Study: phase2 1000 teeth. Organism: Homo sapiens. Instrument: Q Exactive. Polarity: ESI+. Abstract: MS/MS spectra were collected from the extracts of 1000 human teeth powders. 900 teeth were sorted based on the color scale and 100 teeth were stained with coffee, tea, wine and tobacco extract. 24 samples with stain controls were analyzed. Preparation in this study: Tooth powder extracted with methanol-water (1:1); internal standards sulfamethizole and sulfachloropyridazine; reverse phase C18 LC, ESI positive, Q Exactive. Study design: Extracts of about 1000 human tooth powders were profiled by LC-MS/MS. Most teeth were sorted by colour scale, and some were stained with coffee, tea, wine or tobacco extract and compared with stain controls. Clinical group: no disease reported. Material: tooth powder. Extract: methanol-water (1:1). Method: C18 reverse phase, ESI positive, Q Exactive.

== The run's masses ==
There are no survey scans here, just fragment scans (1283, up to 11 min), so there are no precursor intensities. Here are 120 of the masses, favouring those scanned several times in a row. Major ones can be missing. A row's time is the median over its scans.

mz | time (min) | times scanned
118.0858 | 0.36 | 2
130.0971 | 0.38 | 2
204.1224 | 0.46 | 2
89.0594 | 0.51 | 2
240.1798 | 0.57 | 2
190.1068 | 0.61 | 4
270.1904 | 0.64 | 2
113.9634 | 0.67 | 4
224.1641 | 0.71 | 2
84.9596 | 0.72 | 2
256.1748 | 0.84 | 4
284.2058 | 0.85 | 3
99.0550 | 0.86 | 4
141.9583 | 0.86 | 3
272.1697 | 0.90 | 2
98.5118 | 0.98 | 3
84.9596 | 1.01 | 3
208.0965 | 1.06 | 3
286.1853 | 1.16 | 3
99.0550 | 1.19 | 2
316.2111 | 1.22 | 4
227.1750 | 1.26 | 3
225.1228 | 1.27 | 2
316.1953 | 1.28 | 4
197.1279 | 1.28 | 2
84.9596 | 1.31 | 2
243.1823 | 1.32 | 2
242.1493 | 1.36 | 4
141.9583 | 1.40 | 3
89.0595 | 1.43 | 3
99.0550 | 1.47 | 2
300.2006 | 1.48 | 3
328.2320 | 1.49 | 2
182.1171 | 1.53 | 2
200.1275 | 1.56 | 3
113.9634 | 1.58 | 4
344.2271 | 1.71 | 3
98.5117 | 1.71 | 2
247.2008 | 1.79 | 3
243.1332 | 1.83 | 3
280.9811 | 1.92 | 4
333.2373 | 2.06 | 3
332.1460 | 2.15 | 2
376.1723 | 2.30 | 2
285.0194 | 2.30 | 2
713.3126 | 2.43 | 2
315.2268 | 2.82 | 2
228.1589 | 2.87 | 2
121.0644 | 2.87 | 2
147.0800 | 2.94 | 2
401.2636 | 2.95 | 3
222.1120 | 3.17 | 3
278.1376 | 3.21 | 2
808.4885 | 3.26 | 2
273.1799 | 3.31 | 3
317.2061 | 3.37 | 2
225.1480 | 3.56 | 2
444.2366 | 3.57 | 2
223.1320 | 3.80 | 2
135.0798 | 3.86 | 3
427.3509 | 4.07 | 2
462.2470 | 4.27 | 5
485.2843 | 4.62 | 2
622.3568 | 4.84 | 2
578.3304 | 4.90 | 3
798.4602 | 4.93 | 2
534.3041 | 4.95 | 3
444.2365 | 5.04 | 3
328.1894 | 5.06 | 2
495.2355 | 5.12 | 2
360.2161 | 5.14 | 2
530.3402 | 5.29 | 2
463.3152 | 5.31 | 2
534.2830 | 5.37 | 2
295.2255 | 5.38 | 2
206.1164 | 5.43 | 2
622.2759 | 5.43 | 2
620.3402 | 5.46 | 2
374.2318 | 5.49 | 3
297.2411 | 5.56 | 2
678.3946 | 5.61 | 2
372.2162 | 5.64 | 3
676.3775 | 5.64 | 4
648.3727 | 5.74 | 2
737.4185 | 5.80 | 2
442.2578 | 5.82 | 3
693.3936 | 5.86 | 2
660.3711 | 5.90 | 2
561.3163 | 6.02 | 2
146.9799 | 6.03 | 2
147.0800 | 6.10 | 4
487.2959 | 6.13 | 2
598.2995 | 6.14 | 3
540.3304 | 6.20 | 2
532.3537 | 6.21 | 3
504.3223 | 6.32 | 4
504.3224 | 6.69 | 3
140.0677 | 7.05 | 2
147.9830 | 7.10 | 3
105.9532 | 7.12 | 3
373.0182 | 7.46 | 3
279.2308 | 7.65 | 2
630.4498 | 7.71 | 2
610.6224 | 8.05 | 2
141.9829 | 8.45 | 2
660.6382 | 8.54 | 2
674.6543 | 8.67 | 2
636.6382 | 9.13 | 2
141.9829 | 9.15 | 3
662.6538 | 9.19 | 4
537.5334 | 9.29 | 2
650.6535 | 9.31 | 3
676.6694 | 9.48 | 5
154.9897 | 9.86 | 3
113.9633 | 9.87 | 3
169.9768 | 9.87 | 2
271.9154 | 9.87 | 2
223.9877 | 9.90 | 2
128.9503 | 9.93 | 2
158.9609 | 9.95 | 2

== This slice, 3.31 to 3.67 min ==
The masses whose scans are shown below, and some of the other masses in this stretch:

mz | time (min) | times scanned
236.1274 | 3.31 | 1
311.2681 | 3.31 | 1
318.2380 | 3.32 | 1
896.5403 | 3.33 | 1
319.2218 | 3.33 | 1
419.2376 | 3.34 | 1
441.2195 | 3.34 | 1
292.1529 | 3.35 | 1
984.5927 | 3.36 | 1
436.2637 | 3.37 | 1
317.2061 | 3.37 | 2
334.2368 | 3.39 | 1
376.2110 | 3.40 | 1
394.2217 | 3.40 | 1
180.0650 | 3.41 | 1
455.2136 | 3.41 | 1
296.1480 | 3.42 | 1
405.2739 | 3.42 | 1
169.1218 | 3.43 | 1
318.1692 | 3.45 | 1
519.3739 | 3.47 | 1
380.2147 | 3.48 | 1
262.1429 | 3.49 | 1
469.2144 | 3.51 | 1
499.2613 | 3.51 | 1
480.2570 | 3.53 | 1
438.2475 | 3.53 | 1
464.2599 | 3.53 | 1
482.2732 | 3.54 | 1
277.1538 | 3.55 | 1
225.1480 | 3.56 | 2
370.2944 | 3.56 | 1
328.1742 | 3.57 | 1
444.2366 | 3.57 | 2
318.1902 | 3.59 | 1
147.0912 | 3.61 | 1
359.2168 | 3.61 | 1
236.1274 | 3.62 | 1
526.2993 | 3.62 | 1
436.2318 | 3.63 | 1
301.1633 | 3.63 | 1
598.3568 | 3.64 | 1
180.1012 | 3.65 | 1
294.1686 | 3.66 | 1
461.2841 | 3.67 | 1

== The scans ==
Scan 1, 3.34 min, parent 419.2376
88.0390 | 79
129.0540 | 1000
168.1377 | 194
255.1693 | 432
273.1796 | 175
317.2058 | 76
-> Likely formula C19H34N2O8 ([M+H]+, ion C19H35N2O8+).
Assigned peaks: 317.2058 = C15H29N2O5+ (loss of C4H6O3) | 273.1796 = C13H25N2O4+ (loss of C6H10O4) | 255.1693 = C13H23N2O3+ (loss of C6H12O5) | 168.1377 = C10H18NO+ | 129.0540 = C6H9O3+ | 88.0390 = C3H6NO2+

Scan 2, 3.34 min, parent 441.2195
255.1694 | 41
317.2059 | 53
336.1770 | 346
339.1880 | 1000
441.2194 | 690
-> Comes out with scan 1, and together they fit one molecule, C19H34N2O8, as [M+H]+ there and [M+Na]+ here. That would make the ion C19H34N2NaO8+.
Assigned peaks: 441.2194 = precursor | 339.1880 = C15H28N2NaO5+ (loss of C4H6O3) | 336.1770 = C16H27NNaO5+ (loss of C3H7NO3) | 317.2059 = C15H29N2O5+ (loss of C4H5NaO3) | 255.1694 = C13H23N2O3+ (loss of C6H11NaO5)

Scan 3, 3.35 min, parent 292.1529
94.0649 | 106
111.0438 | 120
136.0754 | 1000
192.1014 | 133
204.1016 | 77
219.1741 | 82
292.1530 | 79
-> Likely formula C16H21NO4 ([M+H]+, ion C16H22NO4+).
Assigned peaks: 292.1530 = precursor | 204.1016 = C12H14NO2+ (loss of C4H8O2) | 192.1014 = C11H14NO2+ (loss of C5H8O2) | 136.0754 = C8H10NO+ (loss of C8H12O3) | 111.0438 = C6H7O2+ (loss of C10H15NO2) | 94.0649 = C6H8N+ (loss of C10H14O4)
Candidates for C16H21NO4 [M+H]+, with the chance of each: CC(=O)c1ccc(NC(=O)CCCCCCC(=O)O)cc1 (in silico) (18%) | none of these (82%)

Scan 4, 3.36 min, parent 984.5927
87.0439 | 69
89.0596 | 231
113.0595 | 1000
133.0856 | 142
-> Low-mass fragments fit 133.0856 C6H13O3+, 113.0595 C6H9O2+, 89.0596 C4H9O2+, 87.0439 C4H7O2+. Often a marker: 89.0596 (polyethylene glycol unit); isomers are possible.

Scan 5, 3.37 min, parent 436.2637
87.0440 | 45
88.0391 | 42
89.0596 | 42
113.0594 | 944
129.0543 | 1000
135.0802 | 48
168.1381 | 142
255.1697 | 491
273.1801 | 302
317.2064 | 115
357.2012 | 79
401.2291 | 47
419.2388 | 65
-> Comes out with scan 1, and together they fit one molecule, C19H34N2O8, as [M+H]+ there and [M+NH4]+ here. So this ion is probably C19H38N3O8+.
Assigned peaks: 419.2388 = C19H35N2O8+ (loss of NH3) | 357.2012 = C17H29N2O6+ | 317.2064 = C15H29N2O5+ (loss of C4H9NO3) | 273.1801 = C13H25N2O4+ (loss of C6H13NO4) | 255.1697 = C13H23N2O3+ (loss of C6H15NO5) | 168.1381 = C10H18NO+ | 135.0802 = C9H11O+ | 129.0543 = C6H9O3+ | 113.0594 = C6H9O2+ | 89.0596 = C4H9O2+ | 88.0391 = C3H6NO2+ | 87.0440 = C4H7O2+

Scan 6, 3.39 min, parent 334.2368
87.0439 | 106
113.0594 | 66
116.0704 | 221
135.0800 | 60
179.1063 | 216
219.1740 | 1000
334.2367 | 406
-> Likely formula C20H31NO3 ([M+H]+, ion C20H32NO3+).
Assigned peaks: 334.2367 = precursor | 219.1740 = C15H23O+ (loss of C5H9NO2) | 179.1063 = C11H15O2+ (loss of C9H17NO) | 135.0800 = C9H11O+ (loss of C11H21NO2) | 116.0704 = C5H10NO2+ | 113.0594 = C6H9O2+ | 87.0439 = C4H7O2+
Candidates for C20H31NO3 [M+H]+, with the chance of each: CC(C)(C)c1cc(CN2CCCC2C(=O)O)cc(C(C)(C)C)c1O (in silico) (16%) | none of these (84%)

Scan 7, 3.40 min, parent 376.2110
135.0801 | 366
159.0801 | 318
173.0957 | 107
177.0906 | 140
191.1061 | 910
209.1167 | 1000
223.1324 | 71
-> Formula C21H26O5, ion [M+NH4]+. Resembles Bisphenol A (2,3-dihydroxypropyl) glycidyl ether (CC(C)(c1ccc(OCC(O)CO)cc1)c1ccc(OCC2CO2)cc1) but not peak for peak; possibly an isomer.
Assigned peaks: 209.1167 = C12H17O3+ (loss of C9H13NO2) | 191.1061 = C12H15O2+ (loss of C9H15NO3) | 173.0957 = C12H13O+ | 135.0801 = C9H11O+

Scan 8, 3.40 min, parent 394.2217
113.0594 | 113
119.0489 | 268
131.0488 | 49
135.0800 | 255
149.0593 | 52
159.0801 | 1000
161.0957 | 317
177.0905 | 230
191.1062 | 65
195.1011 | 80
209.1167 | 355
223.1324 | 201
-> Likely formula C21H28O6 ([M+NH4]+, ion C21H32NO6+).
Assigned peaks: 223.1324 = C13H19O3+ (loss of C8H13NO3) | 209.1167 = C12H17O3+ (loss of C9H15NO3) | 195.1011 = C11H15O3+ (loss of C10H17NO3) | 191.1062 = C12H15O2+ | 177.0905 = C11H13O2+ | 161.0957 = C11H13O+ | 159.0801 = C11H11O+ | 149.0593 = C9H9O2+ | 135.0800 = C9H11O+ | 131.0488 = C9H7O+ | 119.0489 = C8H7O+ | 113.0594 = C6H9O2+

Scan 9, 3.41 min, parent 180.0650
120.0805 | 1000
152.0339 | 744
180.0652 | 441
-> Likely formula C9H9NO3 ([M+H]+, ion C9H10NO3+).
Assigned peaks: 180.0652 = precursor | 152.0339 = C7H6NO3+ (loss of C2H4)
Candidates for C9H9NO3 [M+H]+, with the chance of each: 6-amino-8-hydroxy-2,3-dihydrochromen-4-one, Nc1cc(O)c2c(c1)C(=O)CCO2 (12%) | 7-ethoxy-3H-1,3-benzoxazol-2-one, CCOc1cccc2[nH]c(=O)oc12 (4%) | 7-methoxy-2,3-dihydropyrano[3,2-b]pyridin-4-one, COc1cnc2c(c1)OCCC2=O (4%) | none of these (80%)

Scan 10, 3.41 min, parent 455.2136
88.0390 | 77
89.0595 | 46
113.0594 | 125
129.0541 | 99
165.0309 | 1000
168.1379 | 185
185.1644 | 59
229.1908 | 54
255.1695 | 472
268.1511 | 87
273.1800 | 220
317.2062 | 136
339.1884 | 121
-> Low-mass fragments fit 168.1379 C10H18NO+, 129.0541 C6H9O3+, 113.0594 C6H9O2+, 88.0390 C3H6NO2+. Ranked ion formulas (unconfirmed): C23H32N2NaO6+, score 0.30.

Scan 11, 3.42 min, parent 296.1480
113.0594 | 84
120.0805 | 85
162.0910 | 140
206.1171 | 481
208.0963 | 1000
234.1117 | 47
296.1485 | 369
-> Likely formula C15H21NO5 ([M+H]+, ion C15H22NO5+).
Assigned peaks: 296.1485 = precursor | 234.1117 = C13H16NO3+ (loss of C2H6O2) | 208.0963 = C11H14NO3+ (loss of C4H8O2) | 206.1171 = C12H16NO2+ (loss of C3H6O3) | 162.0910 = C10H12NO+ (loss of C5H10O4) | 120.0805 = C8H10N+ (loss of C7H12O5) | 113.0594 = C6H9O2+ (loss of C9H13NO3)

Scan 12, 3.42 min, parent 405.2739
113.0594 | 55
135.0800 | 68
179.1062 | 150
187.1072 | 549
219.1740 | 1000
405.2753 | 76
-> Ion formula probably C23H37N2O4+.
Assigned peaks: 405.2753 = precursor | 219.1740 = C15H23O+ (loss of C8H14N2O3) | 187.1072 = C8H15N2O3+ | 179.1062 = C11H15O2+ | 135.0800 = C9H11O+ | 113.0594 = C6H9O2+

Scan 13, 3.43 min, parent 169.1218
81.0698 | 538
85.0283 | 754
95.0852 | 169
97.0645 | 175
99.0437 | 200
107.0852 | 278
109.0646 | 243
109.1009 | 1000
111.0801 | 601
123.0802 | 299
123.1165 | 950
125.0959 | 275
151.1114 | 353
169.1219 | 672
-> Composition C10H17O2+; not identified further.
Assigned peaks: 169.1219 = precursor | 151.1114 = C10H15O+ (loss of H2O) | 125.0959 = C8H13O+ (loss of C2H4O) | 123.1165 = C9H15+ (loss of CH2O2) | 123.0802 = C8H11O+ (loss of C2H6O) | 111.0801 = C7H11O+ (loss of C3H6O) | 109.1009 = C8H13+ (loss of C2H4O2) | 109.0646 = C7H9O+ (loss of C3H8O) | 107.0852 = C8H11+ (loss of C2H6O2) | 99.0437 = C5H7O2+ (loss of C5H10) | 97.0645 = C6H9O+ (loss of C4H8O) | 95.0852 = C7H11+ (loss of C3H6O2) | 85.0283 = C4H5O2+ (loss of C6H12) | 81.0698 = C6H9+ (loss of C4H8O2)

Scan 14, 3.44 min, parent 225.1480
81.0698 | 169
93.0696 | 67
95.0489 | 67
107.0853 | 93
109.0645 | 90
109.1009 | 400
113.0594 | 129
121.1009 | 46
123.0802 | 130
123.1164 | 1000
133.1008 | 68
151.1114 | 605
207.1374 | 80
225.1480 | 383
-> Composition C13H21O3+; not identified further.
Assigned peaks: 225.1480 = precursor | 207.1374 = C13H19O2+ (loss of H2O) | 151.1114 = C10H15O+ (loss of C3H6O2) | 133.1008 = C10H13+ (loss of C3H8O3) | 123.1164 = C9H15+ (loss of C4H6O3) | 123.0802 = C8H11O+ (loss of C5H10O2) | 121.1009 = C9H13+ (loss of C4H8O3) | 113.0594 = C6H9O2+ (loss of C7H12O) | 109.1009 = C8H13+ (loss of C5H8O3) | 109.0645 = C7H9O+ (loss of C6H12O2) | 107.0853 = C8H11+ (loss of C5H10O3) | 95.0489 = C6H7O+ (loss of C7H14O2) | 93.0696 = C7H9+ (loss of C6H12O3) | 81.0698 = C6H9+ (loss of C7H12O3)

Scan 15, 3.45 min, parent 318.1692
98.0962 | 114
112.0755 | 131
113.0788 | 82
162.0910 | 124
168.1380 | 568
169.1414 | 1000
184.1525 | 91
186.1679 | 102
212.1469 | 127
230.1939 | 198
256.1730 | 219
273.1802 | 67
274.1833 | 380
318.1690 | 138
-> Composition C18H24NO4+; not identified further. A better scan would help confirm this.

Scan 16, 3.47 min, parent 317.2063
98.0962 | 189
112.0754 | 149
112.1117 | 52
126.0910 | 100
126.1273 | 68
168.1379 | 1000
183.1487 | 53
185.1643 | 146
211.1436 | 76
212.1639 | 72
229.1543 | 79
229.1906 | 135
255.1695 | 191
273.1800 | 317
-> Likely formula C15H28N2O5 ([M+H]+, ion C15H29N2O5+).
Assigned peaks: 273.1800 = C13H25N2O4+ (loss of C2H4O) | 255.1695 = C13H23N2O3+ (loss of C2H6O2) | 229.1906 = C12H25N2O2+ (loss of C3H4O3) | 229.1543 = C11H21N2O3+ (loss of C4H8O2) | 212.1639 = C12H22NO2+ (loss of C3H7NO3) | 211.1436 = C11H19N2O2+ (loss of C4H10O3) | 185.1643 = C10H21N2O+ (loss of C5H8O4) | 183.1487 = C10H19N2O+ (loss of C5H10O4) | 168.1379 = C10H18NO+ (loss of C5H11NO4) | 126.1273 = C8H16N+ (loss of C7H13NO5) | 126.0910 = C7H12NO+ (loss of C8H17NO4) | 112.1117 = C7H14N+ | 112.0754 = C6H10NO+ | 98.0962 = C6H12N+

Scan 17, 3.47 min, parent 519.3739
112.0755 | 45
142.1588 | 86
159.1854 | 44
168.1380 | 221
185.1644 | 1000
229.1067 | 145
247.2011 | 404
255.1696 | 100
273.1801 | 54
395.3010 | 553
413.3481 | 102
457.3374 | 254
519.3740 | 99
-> Likely formula C25H50N4O7 ([M+H]+, ion C25H51N4O7+).
Assigned peaks: 519.3740 = precursor | 457.3374 = C23H45N4O5+ (loss of C2H6O2) | 413.3481 = C22H45N4O3+ (loss of C3H6O4) | 395.3010 = C20H43O7+ (loss of C5H8N4) | 273.1801 = C13H25N2O4+ | 255.1696 = C13H23N2O3+ | 247.2011 = C12H27N2O3+ | 229.1067 = C11H17O5+ | 185.1644 = C10H21N2O+ | 168.1380 = C10H18NO+ | 159.1854 = C9H23N2+ | 142.1588 = C9H20N+ | 112.0755 = C6H10NO+
Candidates for C25H50N4O7 [M+H]+, with the chance of each: O=C(NCCCCCCCCCNC(=O)OCCO)NCCCCCCCCCNC(=O)OCCO (in silico) (20%) | none of these (80%)

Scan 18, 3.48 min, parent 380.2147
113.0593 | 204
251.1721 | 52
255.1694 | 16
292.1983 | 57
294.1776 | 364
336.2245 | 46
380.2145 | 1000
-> Ion formula probably C17H31N3NaO5+.
Assigned peaks: 380.2145 = precursor | 336.2245 = C16H31N3NaO3+ (loss of CO2) | 294.1776 = C13H25N3NaO3+ (loss of C4H6O2) | 292.1983 = C14H27N3NaO2+ (loss of C3H4O3) | 255.1694 = C13H23N2O3+ (loss of C4H8NNaO2) | 251.1721 = C12H24N2NaO2+ (loss of C5H7NO3) | 113.0593 = C6H9O2+

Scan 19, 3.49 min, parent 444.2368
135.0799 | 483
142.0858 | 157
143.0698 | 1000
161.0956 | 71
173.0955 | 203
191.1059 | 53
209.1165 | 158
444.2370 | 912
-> Likely formula C25H33NO6 ([M+H]+, ion C25H34NO6+).
Assigned peaks: 444.2370 = precursor | 209.1165 = C12H17O3+ | 191.1059 = C12H15O2+ | 173.0955 = C12H13O+ | 161.0956 = C11H13O+ | 143.0698 = C7H11O3+ | 142.0858 = C7H12NO2+ | 135.0799 = C9H11O+
Candidates, with the chance of each: C=C(C)C(=O)OCC(O)COc1ccc(C(C)(C)c2ccc(OCC(O)CN)cc2)cc1 as [M+H]+ (in silico) (9%) | C=C(C)C(=O)OCC(O)COc1ccc(C(C)(C)c2ccc(OCC3CO3)cc2)cc1 as [M+NH4]+ (4%) | none of these (87%)

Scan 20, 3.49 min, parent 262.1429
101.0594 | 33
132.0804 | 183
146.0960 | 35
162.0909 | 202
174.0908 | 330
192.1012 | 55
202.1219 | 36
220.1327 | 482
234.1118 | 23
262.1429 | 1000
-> Composition C15H20NO3+; not identified further.
Assigned peaks: 262.1429 = precursor | 234.1118 = C13H16NO3+ (loss of C2H4) | 220.1327 = C13H18NO2+ (loss of C2H2O) | 202.1219 = C13H16NO+ (loss of C2H4O2) | 192.1012 = C11H14NO2+ (loss of C4H6O) | 174.0908 = C11H12NO+ (loss of C4H8O2) | 162.0909 = C10H12NO+ (loss of C5H8O2) | 146.0960 = C10H12N+ (loss of C5H8O3) | 132.0804 = C9H10N+ (loss of C6H10O3) | 101.0594 = C5H9O2+ (loss of C10H11NO)

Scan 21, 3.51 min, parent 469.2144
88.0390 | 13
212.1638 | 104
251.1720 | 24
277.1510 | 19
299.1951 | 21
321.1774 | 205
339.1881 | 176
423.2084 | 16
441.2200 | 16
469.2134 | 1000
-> Likely formula C20H34N2O9 ([M+Na]+, ion C20H34N2NaO9+).
Assigned peaks: 469.2134 = precursor | 441.2200 = C19H34N2NaO8+ (loss of CO) | 423.2084 = C19H32N2NaO7+ (loss of CH2O2) | 339.1881 = C15H28N2NaO5+ (loss of C5H6O4) | 321.1774 = C15H26N2NaO4+ (loss of C5H8O5) | 299.1951 = C15H27N2O4+ (loss of C5H7NaO5) | 277.1510 = C13H22N2NaO3+ (loss of C7H12O6) | 251.1720 = C12H24N2NaO2+ | 212.1638 = C12H22NO2+ | 88.0390 = C3H6NO2+

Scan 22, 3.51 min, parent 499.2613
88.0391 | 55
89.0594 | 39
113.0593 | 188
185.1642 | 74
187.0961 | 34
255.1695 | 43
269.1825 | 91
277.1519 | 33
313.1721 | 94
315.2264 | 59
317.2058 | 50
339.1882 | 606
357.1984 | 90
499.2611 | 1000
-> Low-mass fragments fit 113.0593 C6H9O2+, 89.0594 C4H9O2+, 88.0391 C3H6NO2+.

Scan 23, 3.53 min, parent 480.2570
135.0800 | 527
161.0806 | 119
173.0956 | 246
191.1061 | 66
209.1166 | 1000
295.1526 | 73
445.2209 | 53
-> Likely formula C25H34O8 ([M+NH4]+, ion C25H38NO8+).
Assigned peaks: 445.2209 = C25H33O7+ (loss of H2O + NH3) | 295.1526 = C16H23O5+ (loss of C9H15NO3) | 209.1166 = C12H17O3+ | 191.1061 = C12H15O2+ | 173.0956 = C12H13O+ | 161.0806 = C7H13O4+ | 135.0800 = C9H11O+

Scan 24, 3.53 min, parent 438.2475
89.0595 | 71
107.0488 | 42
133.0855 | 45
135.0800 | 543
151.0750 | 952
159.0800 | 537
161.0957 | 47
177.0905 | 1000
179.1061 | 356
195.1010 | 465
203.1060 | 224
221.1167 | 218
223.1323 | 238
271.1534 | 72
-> Likely formula C23H32O7 ([M+NH4]+, ion C23H36NO7+).
Assigned peaks: 271.1534 = C14H23O5+ (loss of C9H13NO2) | 223.1323 = C13H19O3+ | 221.1167 = C13H17O3+ | 203.1060 = C13H15O2+ | 195.1010 = C11H15O3+ | 179.1061 = C11H15O2+ | 177.0905 = C11H13O2+ | 161.0957 = C11H13O+ | 159.0800 = C11H11O+ | 151.0750 = C9H11O2+ | 135.0800 = C9H11O+ | 133.0855 = C6H13O3+ | 107.0488 = C7H7O+ | 89.0595 = C4H9O2+

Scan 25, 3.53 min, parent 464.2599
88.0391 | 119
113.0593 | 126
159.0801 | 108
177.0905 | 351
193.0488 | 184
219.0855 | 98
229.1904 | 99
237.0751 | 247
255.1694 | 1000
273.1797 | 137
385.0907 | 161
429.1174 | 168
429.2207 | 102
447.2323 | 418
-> Appears at about the same time as scan 21, and the two masses fit one molecule, C20H34N2O9, as [M+Na]+ there and [M+NH4]+ here. So this ion is probably C20H38N3O9+.
Assigned peaks: 447.2323 = C20H35N2O9+ (loss of NH3) | 429.2207 = C20H33N2O8+ (loss of H2O + NH3) | 273.1797 = C13H25N2O4+ (loss of C7H13NO5) | 255.1694 = C13H23N2O3+ | 237.0751 = C12H13O5+ | 229.1904 = C12H25N2O2+ | 219.0855 = C9H15O6+ | 193.0488 = C10H9O4+ | 177.0905 = C11H13O2+ | 159.0801 = C11H11O+ | 113.0593 = C6H9O2+ | 88.0391 = C3H6NO2+

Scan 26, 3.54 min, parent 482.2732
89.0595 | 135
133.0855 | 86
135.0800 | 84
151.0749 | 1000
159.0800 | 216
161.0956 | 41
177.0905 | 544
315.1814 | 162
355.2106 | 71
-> Likely formula C25H36O8 ([M+NH4]+, ion C25H40NO8+).
Assigned peaks: 355.2106 = C19H31O6+ (loss of C6H9NO2) | 315.1814 = C19H25NO3+• | 177.0905 = C11H13O2+ | 161.0956 = C11H13O+ | 159.0800 = C11H11O+ | 151.0749 = C9H11O2+ | 135.0800 = C9H11O+ | 133.0855 = C6H13O3+ | 89.0595 = C4H9O2+

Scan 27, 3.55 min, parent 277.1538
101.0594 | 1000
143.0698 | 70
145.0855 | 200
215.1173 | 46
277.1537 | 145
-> Likely formula C15H20N2O3 ([M+H]+, ion C15H21N2O3+).
Assigned peaks: 277.1537 = precursor | 215.1173 = C13H15N2O+ (loss of C2H6O2) | 145.0855 = C7H13O3+ (loss of C8H8N2) | 143.0698 = C7H11O3+ (loss of C8H10N2) | 101.0594 = C5H9O2+ (loss of C10H12N2O)

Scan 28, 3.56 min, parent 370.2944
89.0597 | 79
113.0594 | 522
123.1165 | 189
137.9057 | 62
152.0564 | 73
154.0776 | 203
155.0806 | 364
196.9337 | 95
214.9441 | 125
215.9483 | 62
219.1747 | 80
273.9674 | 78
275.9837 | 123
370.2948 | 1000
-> Ion formula probably C21H40NO4+.

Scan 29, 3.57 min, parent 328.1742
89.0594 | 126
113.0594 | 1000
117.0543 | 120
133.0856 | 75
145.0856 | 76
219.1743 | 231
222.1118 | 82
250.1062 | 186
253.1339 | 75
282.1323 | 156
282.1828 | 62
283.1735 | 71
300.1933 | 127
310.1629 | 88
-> Ion formula probably C16H26NO6+. Another ion of the same compound would help confirm this.
Assigned peaks: 310.1629 = C16H24NO5+ (loss of H2O) | 282.1323 = C14H20NO5+ (loss of C2H6O) | 250.1062 = C13H16NO4+ | 222.1118 = C12H16NO3+ (loss of C4H10O3) | 219.1743 = C15H23O+ (loss of CH3NO5) | 145.0856 = C7H13O3+ (loss of C9H13NO3) | 133.0856 = C6H13O3+ (loss of C10H13NO3) | 117.0543 = C5H9O3+ | 113.0594 = C6H9O2+ | 89.0594 = C4H9O2+

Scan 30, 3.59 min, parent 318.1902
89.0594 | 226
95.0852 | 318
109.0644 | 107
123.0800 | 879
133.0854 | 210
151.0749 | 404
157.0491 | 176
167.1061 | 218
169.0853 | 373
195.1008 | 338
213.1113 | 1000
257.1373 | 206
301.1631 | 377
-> Likely formula C15H24O6 ([M+NH4]+, ion C15H28NO6+).
Assigned peaks: 301.1631 = C15H25O6+ (loss of NH3) | 257.1373 = C13H21O5+ (loss of C2H7NO) | 213.1113 = C11H17O4+ (loss of C4H11NO2) | 169.0853 = C9H13O3+ (loss of C6H15NO3) | 167.1061 = C10H15O2+ (loss of C5H13NO4) | 157.0491 = C7H9O4+ (loss of C8H19NO2) | 151.0749 = C9H11O2+ | 133.0854 = C6H13O3+ (loss of C9H15NO3) | 123.0800 = C8H11O+ (loss of C7H17NO5) | 109.0644 = C7H9O+ | 95.0852 = C7H11+ | 89.0594 = C4H9O2+

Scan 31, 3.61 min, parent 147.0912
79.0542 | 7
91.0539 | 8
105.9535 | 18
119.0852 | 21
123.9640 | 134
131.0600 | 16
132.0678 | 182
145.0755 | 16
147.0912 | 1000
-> [M+H]+ of C9H10N2; best candidate, uncertain: Dimethylbenzimidazole, Cc1cc2nc[nH]c2cc1C.
Assigned peaks: 147.0912 = precursor | 132.0678 = C8H8N2+• | 131.0600 = C8H7N2+ (loss of CH4) | 91.0539 = C7H7+ (loss of C2H4N2) | 79.0542 = C6H7+ (loss of C3H4N2)
Candidates for C9H10N2 [M+H]+, with the chance of each: Dimethylbenzimidazole, Cc1cc2nc[nH]c2cc1C (65%) | none of these (35%)

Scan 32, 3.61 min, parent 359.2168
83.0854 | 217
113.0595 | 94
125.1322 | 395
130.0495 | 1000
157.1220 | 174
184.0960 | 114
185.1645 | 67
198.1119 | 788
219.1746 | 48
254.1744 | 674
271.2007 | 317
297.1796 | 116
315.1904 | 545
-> Likely formula C17H30N2O6 ([M+H]+, ion C17H31N2O6+).
Assigned peaks: 315.1904 = C15H27N2O5+ (loss of C2H4O) | 297.1796 = C15H25N2O4+ (loss of C2H6O2) | 271.2007 = C14H27N2O3+ (loss of C3H4O3) | 254.1744 = C14H24NO3+ (loss of C3H7NO3) | 219.1746 = C15H23O+ (loss of C2H8N2O5) | 198.1119 = C10H16NO3+ (loss of C7H15NO3) | 185.1645 = C10H21N2O+ (loss of C7H10O5) | 184.0960 = C9H14NO3+ (loss of C8H17NO3) | 157.1220 = C9H17O2+ | 130.0495 = C5H8NO3+ | 125.1322 = C9H17+ | 113.0595 = C6H9O2+ | 83.0854 = C6H11+

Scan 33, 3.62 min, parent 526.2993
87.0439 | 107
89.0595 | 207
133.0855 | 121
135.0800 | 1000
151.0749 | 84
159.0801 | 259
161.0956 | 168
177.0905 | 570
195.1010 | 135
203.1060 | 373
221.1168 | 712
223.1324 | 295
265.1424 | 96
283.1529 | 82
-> Likely formula C27H40O9 ([M+NH4]+, ion C27H44NO9+).
Assigned peaks: 283.1529 = C15H23O5+ | 265.1424 = C15H21O4+ | 223.1324 = C13H19O3+ | 221.1168 = C13H17O3+ | 203.1060 = C13H15O2+ | 195.1010 = C11H15O3+ | 177.0905 = C11H13O2+ | 161.0956 = C11H13O+ | 159.0801 = C11H11O+ | 151.0749 = C9H11O2+ | 135.0800 = C9H11O+ | 133.0855 = C6H13O3+ | 89.0595 = C4H9O2+ | 87.0439 = C4H7O2+

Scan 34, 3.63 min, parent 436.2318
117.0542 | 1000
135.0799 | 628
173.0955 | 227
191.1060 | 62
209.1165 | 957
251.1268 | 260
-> Likely formula C23H30O7 ([M+NH4]+, ion C23H34NO7+).
Assigned peaks: 251.1268 = C14H19O4+ (loss of C9H15NO3) | 209.1165 = C12H17O3+ | 191.1060 = C12H15O2+ | 173.0955 = C12H13O+ | 135.0799 = C9H11O+ | 117.0542 = C5H9O3+
Candidates for C23H30O7 [M+NH4]+, with the chance of each: CC(=O)OCC(O)COc1ccc(C(C)(C)c2ccc(OCC(O)CO)cc2)cc1 (in silico) (20%) | CC(=O)OC(CO)COc1ccc(C(C)(C)c2ccc(OCC(O)CO)cc2)cc1 (in silico) (4%) | none of these (76%)

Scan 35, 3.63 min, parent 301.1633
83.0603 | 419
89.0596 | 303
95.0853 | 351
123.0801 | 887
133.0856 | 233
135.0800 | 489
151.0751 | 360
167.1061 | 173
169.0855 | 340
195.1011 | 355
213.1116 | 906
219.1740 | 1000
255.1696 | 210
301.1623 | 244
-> Appears at about the same time as scan 30, and the two masses fit one molecule, C15H24O6, as [M+NH4]+ there and [M+H]+ here. Without that clue: Low-mass fragments fit 135.0800 C9H11O+, 133.0856 C6H13O3+, 123.0801 C8H11O+, 95.0853 C7H11+, 89.0596 C4H9O2+, 83.0603 C4H7N2+. Often a marker: 133.0856 (polyethylene glycol unit), 89.0596 (polyethylene glycol unit); isomers are possible.

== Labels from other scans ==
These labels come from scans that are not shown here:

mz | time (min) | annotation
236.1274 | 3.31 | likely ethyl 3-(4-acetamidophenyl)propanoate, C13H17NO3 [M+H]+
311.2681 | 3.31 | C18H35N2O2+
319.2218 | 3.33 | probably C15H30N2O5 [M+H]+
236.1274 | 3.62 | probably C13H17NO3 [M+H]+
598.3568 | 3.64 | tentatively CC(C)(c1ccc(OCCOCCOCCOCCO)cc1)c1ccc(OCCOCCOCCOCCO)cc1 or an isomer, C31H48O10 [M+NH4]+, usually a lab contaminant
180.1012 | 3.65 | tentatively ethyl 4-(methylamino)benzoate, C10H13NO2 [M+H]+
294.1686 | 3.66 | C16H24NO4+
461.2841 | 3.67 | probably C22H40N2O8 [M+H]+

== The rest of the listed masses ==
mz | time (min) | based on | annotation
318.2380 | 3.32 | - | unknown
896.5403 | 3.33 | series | likely an ethoxylated polymer, in a series with steps of C2H4O
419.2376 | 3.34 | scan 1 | probably C19H34N2O8 [M+H]+
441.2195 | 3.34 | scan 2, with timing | probably [M+Na]+ of the molecule that gives 419.2376 (C19H34N2O8)
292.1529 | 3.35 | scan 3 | probably C16H21NO4 [M+H]+
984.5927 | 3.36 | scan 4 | unknown
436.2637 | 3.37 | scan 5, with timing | probably [M+NH4]+ of the molecule that gives 419.2376 (C19H34N2O8)
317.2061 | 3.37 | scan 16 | probably C15H28N2O5 [M+H]+
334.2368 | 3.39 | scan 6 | probably C20H31NO3 [M+H]+
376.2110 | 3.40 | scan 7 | tentatively Bisphenol A (2,3-dihydroxypropyl) glycidyl ether or an isomer, C21H26O5 [M+NH4]+, usually a lab contaminant
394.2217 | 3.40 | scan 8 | probably C21H28O6 [M+NH4]+
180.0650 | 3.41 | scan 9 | probably C9H9NO3 [M+H]+
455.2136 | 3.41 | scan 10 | unknown
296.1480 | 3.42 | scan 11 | probably C15H21NO5 [M+H]+
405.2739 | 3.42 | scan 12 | tentatively C23H37N2O4+
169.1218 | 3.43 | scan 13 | C10H17O2+
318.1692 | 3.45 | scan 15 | probably C18H24NO4+
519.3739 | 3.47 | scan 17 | probably C25H50N4O7 [M+H]+
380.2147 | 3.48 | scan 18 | tentatively C17H31N3NaO5+
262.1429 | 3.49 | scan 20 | C15H20NO3+
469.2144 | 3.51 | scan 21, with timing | probably [M+Na]+ of the molecule that gives 464.2599 (C20H34N2O9)
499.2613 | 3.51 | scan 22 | unknown
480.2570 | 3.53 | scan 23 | probably C25H34O8 [M+NH4]+
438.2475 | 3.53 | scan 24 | probably C23H32O7 [M+NH4]+
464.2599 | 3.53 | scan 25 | probably C20H34N2O9 [M+NH4]+
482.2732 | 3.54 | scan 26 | probably C25H36O8 [M+NH4]+
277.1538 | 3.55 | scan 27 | probably C15H20N2O3 [M+H]+
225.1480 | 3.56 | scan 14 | C13H21O3+
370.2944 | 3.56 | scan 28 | tentatively C21H40NO4+
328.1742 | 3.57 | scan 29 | tentatively C16H26NO6+
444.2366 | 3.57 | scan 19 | probably C25H33NO6 [M+H]+
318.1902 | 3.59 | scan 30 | probably C15H24O6 [M+NH4]+
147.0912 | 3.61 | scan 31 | tentatively Dimethylbenzimidazole, C9H10N2 [M+H]+
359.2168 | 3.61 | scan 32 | probably C17H30N2O6 [M+H]+
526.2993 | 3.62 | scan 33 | probably C27H40O9 [M+NH4]+
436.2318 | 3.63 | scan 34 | probably C23H30O7 [M+NH4]+
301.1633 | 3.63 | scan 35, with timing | probably [M+H]+ of the molecule that gives 318.1902 (C15H24O6)

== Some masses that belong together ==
- At 3.34 min, 3 masses probably come from one molecule, C19H34N2O8: 419.2376 [M+H]+, 441.2195 [M+Na]+ and 436.2637 [M+NH4]+.
- At 3.53 min, 2 masses probably come from one molecule, C20H34N2O9: 464.2599 [M+NH4]+ and 469.2144 [M+Na]+.
- At 3.59 min, 2 masses probably come from one molecule, C15H24O6: 318.1902 [M+NH4]+ and 301.1633 [M+H]+.